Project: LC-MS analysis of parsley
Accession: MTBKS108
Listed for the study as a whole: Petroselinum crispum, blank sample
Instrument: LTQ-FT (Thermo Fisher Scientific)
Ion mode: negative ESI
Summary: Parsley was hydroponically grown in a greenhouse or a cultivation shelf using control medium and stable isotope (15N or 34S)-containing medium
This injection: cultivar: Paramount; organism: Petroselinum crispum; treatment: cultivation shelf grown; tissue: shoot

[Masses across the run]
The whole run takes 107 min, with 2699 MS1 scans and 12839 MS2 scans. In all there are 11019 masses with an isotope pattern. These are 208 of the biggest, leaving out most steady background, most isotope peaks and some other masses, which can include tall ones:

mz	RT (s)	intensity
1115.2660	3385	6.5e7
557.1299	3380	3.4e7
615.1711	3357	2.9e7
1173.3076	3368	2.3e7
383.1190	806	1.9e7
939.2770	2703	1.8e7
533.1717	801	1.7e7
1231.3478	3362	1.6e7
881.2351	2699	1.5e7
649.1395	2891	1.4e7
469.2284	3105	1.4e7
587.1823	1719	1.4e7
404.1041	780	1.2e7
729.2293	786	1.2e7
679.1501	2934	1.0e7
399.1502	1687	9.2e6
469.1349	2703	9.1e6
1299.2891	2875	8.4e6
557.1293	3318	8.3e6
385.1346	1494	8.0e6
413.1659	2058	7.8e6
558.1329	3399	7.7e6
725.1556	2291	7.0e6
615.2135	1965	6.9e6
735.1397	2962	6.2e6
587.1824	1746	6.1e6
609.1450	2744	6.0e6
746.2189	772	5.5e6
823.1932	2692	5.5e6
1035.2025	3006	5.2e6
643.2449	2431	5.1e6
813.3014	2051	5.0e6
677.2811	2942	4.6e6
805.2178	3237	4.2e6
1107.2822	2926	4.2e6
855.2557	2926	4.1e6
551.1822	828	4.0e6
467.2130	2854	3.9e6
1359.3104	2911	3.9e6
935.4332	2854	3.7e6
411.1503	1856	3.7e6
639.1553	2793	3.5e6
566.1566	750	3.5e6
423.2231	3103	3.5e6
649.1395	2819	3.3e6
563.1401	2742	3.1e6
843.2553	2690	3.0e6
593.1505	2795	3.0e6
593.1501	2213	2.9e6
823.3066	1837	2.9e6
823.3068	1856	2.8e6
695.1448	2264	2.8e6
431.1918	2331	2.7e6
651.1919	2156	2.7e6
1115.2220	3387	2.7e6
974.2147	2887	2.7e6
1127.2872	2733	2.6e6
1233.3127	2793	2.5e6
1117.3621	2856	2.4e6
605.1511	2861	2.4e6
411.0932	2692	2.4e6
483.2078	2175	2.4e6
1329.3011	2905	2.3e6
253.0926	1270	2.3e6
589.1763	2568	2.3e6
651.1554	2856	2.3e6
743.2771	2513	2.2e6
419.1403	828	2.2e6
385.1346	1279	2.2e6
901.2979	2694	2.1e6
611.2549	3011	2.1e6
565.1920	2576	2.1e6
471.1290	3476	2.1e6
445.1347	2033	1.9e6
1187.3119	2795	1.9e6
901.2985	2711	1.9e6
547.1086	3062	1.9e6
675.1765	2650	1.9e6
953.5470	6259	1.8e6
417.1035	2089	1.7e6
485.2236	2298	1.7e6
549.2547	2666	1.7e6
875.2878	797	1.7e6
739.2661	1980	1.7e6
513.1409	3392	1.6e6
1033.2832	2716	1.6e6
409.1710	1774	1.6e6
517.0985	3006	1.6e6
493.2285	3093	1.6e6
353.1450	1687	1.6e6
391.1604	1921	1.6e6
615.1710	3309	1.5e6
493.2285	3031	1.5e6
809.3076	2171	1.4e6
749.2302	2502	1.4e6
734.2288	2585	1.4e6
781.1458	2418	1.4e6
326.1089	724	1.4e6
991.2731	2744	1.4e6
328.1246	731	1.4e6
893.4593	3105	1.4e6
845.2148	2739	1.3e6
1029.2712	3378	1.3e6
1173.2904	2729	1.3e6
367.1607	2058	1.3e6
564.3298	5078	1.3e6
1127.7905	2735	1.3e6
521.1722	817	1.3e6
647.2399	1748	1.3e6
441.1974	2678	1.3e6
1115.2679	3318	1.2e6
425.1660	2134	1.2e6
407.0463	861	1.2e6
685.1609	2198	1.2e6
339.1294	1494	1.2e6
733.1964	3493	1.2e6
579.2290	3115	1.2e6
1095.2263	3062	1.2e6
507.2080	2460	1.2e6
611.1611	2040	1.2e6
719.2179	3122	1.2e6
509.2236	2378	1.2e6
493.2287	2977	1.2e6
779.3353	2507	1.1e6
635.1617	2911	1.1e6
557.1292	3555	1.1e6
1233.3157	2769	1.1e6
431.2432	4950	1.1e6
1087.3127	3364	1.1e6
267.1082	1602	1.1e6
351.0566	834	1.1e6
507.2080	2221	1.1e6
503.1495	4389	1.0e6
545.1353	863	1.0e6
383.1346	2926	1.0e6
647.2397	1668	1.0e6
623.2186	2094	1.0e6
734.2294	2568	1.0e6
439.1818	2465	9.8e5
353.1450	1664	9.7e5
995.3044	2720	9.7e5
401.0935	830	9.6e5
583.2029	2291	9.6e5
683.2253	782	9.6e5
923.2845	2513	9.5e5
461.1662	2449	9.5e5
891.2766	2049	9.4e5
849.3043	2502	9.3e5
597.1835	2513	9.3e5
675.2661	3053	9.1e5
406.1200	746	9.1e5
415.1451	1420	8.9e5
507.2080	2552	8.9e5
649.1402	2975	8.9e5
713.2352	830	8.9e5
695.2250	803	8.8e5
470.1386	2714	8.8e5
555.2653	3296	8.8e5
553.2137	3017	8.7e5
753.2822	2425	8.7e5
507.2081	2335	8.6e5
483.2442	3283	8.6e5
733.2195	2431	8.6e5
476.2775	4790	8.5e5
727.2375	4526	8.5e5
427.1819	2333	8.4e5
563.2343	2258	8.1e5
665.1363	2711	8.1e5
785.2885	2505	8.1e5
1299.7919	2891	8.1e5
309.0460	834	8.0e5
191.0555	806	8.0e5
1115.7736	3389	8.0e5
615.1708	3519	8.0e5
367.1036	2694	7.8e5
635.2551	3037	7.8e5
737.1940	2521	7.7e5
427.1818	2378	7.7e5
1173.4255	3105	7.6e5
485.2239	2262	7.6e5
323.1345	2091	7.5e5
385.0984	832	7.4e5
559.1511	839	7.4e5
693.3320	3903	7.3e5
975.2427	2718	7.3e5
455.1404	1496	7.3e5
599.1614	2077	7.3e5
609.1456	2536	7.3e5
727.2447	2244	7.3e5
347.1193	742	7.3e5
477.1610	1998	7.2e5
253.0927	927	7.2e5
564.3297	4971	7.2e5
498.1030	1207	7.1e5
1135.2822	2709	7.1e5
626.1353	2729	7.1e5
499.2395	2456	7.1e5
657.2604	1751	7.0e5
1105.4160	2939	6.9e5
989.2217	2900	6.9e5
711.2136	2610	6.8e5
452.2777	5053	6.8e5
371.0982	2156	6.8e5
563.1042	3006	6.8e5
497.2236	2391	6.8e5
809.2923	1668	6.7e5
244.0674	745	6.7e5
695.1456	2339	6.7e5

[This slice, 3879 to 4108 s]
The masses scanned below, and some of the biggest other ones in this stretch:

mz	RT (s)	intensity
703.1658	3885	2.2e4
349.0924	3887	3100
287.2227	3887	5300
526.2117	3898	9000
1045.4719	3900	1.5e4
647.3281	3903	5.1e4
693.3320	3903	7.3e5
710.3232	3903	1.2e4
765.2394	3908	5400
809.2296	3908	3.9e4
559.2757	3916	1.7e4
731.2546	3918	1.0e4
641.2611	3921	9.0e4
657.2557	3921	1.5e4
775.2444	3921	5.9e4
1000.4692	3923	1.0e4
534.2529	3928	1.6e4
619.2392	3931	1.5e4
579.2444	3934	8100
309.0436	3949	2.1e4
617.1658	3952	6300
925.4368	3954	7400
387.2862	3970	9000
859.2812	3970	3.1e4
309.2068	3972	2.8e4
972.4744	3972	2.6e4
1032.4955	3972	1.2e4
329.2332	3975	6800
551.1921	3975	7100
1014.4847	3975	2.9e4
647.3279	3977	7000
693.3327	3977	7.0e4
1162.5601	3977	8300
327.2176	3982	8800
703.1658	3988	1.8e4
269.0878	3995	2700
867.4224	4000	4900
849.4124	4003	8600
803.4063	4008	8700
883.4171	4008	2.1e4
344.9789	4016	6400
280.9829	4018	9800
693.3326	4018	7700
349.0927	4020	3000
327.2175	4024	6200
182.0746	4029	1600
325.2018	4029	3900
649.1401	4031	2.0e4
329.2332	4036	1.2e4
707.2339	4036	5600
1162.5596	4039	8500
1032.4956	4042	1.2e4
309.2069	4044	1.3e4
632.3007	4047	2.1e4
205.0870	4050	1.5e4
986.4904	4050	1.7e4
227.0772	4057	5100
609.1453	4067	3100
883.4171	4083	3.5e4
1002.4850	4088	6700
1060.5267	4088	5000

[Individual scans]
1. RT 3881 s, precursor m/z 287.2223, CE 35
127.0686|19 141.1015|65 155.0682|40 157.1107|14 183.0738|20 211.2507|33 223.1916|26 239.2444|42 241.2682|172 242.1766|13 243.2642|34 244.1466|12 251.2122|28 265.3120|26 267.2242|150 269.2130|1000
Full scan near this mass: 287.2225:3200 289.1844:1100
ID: Best ion formula, uncertain: C16H31O4-. (p = 0.88).
Candidates for C16H32O4 [M-H]-, with the chance of each: 10,16-dihydroxyhexadecanoic acid, O=C(O)CCCCCCCCC(O)CCCCCCO: 0.11 | 8,16-dihydroxyhexadecanoic acid, O=C(O)CCCCCCC(O)CCCCCCCCO: 0.07 | 7,16-dihydroxyhexadecanoic acid, O=C(O)CCCCCC(O)CCCCCCCCCO: 0.05 | not listed: 0.77
Fragment ions: 269.2130: C16H29O3- loss of H2O

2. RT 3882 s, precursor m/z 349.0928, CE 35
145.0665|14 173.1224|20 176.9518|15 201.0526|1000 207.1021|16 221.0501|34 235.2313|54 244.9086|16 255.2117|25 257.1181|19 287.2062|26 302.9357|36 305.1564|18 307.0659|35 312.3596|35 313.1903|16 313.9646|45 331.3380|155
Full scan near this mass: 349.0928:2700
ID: Best ion formula, uncertain: C17H17O8-. Some main peaks are unassigned, so the spectrum may be mixed.

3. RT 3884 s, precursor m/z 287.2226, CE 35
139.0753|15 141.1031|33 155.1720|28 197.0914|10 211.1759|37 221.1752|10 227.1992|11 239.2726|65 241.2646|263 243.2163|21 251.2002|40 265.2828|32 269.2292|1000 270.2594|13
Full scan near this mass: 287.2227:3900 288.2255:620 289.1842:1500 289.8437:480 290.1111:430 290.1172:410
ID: Best ion formula, uncertain: C16H31O4-. A better scan would help confirm this. Some main peaks are unassigned, so the spectrum may be mixed.

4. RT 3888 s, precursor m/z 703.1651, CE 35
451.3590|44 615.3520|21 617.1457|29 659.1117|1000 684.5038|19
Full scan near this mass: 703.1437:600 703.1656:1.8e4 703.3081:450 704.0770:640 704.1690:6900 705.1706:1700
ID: Level 4: C28H33FN2O18 | [M-H]-.
Fragment ions: 659.1117: C26H26FNO18-•

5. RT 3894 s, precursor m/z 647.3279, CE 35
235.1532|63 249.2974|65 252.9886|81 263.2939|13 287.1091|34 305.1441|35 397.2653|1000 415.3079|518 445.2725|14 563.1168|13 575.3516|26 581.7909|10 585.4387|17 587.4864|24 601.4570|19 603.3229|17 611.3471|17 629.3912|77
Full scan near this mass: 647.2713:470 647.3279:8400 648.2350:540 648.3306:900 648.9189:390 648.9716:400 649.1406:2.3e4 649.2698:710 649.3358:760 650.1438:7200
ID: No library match. Candidate ion formulas, none certain: C39H46F3N2OS-, score 0.30.

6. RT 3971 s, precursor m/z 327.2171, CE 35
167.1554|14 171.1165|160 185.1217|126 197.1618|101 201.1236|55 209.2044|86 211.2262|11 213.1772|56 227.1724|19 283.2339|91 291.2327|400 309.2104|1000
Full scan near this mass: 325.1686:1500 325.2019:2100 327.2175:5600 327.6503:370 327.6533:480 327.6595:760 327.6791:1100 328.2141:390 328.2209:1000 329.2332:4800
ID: Best ion formula, uncertain: C18H31O5-.

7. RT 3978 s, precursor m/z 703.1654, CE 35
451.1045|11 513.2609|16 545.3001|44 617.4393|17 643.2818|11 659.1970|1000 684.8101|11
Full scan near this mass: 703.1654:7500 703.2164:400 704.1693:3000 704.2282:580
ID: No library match. Candidate ion formulas, none certain: C28H35N2O17S-, score 0.41.

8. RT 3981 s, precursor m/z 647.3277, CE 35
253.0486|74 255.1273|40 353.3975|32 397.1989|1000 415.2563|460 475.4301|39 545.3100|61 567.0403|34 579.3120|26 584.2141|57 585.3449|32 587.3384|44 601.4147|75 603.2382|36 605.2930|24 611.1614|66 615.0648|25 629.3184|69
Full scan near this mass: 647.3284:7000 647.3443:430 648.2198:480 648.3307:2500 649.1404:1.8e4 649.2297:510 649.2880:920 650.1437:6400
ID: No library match. Candidate ion formulas, none certain: C39H46F3N2OS-, score 0.44.

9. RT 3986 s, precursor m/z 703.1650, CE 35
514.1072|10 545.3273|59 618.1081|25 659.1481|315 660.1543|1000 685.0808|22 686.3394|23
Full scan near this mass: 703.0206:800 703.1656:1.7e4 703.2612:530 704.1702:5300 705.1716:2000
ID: Level 4: C29H34F2N2O14S | [M-H]-.
Fragment ions: 660.1543: C28H32F2NO13S- loss of HNCO | 659.1481: C28H31F2NO13S-•

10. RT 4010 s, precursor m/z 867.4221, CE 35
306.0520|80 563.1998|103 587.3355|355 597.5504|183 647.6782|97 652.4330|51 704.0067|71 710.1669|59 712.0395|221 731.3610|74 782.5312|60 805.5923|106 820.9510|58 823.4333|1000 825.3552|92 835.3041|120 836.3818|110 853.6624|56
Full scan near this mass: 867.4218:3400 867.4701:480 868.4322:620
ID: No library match. Formula: undetermined. Precursor loses CH5N to 836.3818, CO2 to 823.4333.

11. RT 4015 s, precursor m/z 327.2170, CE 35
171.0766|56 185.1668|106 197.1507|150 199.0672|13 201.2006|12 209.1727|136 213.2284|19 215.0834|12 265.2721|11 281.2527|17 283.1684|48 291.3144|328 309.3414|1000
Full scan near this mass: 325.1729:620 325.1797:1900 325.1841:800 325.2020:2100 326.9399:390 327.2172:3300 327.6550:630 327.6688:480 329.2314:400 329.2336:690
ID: The ion is C18H31O5-. A better scan would help confirm this. Some main peaks are unassigned, so the spectrum may be mixed.

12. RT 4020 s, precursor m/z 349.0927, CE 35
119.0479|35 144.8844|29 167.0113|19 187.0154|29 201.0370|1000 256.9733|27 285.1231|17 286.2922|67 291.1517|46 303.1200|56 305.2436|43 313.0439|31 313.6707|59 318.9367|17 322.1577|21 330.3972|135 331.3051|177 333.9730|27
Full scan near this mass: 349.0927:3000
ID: Best ion formula, uncertain: C17H17O8-. Some main peaks are unassigned, so the spectrum may be mixed.

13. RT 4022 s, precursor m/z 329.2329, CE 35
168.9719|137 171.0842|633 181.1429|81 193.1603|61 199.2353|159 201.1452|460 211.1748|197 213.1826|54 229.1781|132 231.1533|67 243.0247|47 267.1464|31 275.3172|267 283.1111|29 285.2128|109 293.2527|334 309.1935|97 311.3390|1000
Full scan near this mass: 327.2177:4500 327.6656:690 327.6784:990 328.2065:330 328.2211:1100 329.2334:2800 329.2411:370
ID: Best ion formula, uncertain: C18H33O5-. Some main peaks are unassigned, so the spectrum may be mixed.

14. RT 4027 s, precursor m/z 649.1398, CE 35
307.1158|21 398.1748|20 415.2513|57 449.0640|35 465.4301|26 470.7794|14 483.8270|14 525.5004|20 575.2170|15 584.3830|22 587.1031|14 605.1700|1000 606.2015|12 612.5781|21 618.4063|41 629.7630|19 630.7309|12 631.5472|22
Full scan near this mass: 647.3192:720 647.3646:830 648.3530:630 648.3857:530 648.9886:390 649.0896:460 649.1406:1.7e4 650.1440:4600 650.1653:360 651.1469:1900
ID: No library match. Candidate ion formulas, none certain: C37H24F3N2O4S-, score 0.13.

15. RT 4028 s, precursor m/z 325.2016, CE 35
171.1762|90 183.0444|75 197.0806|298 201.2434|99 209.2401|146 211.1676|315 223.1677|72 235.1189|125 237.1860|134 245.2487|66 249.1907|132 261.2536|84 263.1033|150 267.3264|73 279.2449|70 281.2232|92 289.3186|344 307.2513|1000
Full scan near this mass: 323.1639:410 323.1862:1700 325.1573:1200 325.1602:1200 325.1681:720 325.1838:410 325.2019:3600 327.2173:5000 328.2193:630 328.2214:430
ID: Best ion formula, uncertain: C18H29O5-. Some main peaks are unassigned, so the spectrum may be mixed.

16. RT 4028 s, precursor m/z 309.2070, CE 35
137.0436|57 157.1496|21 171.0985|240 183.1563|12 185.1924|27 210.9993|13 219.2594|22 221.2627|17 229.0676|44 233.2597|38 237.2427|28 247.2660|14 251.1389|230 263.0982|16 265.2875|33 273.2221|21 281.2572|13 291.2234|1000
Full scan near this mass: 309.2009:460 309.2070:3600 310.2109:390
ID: The ion is C18H29O4-. A better scan would help confirm this. Some main peaks are unassigned, so the spectrum may be mixed.

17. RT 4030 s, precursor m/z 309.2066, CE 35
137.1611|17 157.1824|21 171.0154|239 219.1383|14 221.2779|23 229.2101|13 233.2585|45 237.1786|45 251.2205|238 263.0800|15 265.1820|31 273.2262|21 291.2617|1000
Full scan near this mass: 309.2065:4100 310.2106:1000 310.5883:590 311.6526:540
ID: The ion is C18H29O4-. A better scan would help confirm this. Some main peaks are unassigned, so the spectrum may be mixed.

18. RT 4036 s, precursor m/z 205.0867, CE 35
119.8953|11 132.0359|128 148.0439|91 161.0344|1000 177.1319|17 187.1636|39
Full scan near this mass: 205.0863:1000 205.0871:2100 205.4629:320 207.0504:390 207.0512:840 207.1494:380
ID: Best ion formula, uncertain: C12H13O3-. Some main peaks are unassigned, so the spectrum may be mixed.

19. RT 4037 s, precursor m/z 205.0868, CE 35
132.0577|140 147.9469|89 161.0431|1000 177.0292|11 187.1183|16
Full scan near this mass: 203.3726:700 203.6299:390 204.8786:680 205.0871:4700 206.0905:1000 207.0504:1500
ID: Best ion formula, uncertain: C12H13O3-. Some main peaks are unassigned, so the spectrum may be mixed.

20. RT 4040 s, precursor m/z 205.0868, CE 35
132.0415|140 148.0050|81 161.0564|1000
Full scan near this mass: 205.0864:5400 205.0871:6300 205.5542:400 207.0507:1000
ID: Ion C12H13O3-, likely [M-H]- of C12H14O3; structure open. Some main peaks are unassigned, so the spectrum may be mixed.

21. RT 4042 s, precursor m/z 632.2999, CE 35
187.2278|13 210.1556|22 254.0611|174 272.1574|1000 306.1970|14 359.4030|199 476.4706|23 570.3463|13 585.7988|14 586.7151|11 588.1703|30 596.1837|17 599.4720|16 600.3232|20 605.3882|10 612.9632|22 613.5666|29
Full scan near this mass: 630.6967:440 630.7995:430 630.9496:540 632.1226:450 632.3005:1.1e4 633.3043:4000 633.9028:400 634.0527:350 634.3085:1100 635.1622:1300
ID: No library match. Formula: undetermined.

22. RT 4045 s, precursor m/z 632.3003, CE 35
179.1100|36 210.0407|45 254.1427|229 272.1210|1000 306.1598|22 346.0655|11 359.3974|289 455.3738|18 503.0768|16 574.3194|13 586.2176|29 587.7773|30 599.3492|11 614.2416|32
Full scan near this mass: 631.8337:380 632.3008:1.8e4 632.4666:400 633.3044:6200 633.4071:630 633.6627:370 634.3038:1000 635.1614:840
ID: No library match. Candidate ion formulas, none certain: C32H46N3O8S-, score 0.24.

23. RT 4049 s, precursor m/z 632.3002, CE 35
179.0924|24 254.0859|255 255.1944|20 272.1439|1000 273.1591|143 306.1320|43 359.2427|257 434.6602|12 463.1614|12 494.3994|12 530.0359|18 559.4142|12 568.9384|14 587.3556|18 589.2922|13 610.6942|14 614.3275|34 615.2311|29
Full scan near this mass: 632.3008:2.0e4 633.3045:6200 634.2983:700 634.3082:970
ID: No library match. Formula: undetermined.

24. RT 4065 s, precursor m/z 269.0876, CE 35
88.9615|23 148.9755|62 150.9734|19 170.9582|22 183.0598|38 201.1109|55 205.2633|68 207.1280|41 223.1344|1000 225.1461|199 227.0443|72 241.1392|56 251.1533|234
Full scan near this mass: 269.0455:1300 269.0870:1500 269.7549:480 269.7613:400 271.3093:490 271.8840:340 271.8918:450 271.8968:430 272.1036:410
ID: Best ion formula, uncertain: C9H17O9-. Another ion of the same compound would help confirm this. Some main peaks are unassigned, so the spectrum may be mixed. The spectrum may be mixed.

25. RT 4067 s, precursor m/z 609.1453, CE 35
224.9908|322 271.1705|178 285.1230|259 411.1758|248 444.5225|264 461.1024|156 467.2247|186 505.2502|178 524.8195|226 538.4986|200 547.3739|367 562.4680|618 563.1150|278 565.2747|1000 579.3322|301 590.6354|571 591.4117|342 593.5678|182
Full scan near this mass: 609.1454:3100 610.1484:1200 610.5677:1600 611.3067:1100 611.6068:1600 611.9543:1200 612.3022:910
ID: Best ion formula, uncertain: C27H29O16-. Some main peaks are unassigned, so the spectrum may be mixed.

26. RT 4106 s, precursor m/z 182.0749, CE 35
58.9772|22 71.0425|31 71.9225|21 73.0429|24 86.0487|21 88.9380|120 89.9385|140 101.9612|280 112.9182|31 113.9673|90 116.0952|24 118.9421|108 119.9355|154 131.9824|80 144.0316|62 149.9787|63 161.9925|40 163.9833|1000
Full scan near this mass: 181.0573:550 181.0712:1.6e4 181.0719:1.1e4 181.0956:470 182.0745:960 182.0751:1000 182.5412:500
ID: Best ion formula, uncertain: C6H13O6-. The selected precursor is its M+1 isotope peak. The spectrum may be mixed.

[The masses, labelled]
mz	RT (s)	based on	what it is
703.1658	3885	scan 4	probably C28H33FN2O18 [M-H]-
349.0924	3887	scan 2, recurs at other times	tentatively C17H17O8- (the spectrum may be mixed) (perhaps background, or a peak's tail)
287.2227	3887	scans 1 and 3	tentatively C16H31O4-
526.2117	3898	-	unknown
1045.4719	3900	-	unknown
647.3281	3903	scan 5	unknown
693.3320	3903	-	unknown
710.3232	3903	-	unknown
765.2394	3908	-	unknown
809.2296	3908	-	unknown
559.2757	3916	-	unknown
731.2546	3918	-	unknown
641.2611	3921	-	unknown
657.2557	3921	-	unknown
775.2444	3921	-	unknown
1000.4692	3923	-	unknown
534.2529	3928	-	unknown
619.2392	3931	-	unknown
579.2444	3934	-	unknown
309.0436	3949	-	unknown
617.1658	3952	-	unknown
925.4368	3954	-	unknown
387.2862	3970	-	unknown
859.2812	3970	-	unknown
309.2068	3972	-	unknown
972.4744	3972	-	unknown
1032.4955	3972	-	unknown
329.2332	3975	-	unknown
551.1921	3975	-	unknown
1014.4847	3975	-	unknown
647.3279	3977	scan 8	unknown
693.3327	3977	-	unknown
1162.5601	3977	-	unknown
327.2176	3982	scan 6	tentatively C18H31O5-
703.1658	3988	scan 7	unknown
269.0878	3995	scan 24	tentatively C9H17O9- (the spectrum may be mixed)
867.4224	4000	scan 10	unknown
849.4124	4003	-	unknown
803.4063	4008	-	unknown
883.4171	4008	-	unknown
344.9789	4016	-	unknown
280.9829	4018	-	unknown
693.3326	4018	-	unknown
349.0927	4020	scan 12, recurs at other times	tentatively C17H17O8- (the spectrum may be mixed) (perhaps background, or a peak's tail)
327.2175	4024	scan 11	probably C18H31O5- (the spectrum may be mixed)
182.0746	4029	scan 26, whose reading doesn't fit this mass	unknown
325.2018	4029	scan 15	tentatively C18H29O5- (the spectrum may be mixed)
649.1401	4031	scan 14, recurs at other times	unknown (perhaps background, or a peak's tail)
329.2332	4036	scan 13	tentatively C18H33O5- (the spectrum may be mixed)
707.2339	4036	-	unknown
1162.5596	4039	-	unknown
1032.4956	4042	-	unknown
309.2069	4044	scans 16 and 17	probably C18H29O4- (the spectrum may be mixed)
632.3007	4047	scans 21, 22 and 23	unknown
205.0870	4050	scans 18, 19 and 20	probably C12H14O3 [M-H]- (the spectrum may be mixed)
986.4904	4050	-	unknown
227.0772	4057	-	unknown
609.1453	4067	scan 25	tentatively C27H29O16- (the spectrum may be mixed)
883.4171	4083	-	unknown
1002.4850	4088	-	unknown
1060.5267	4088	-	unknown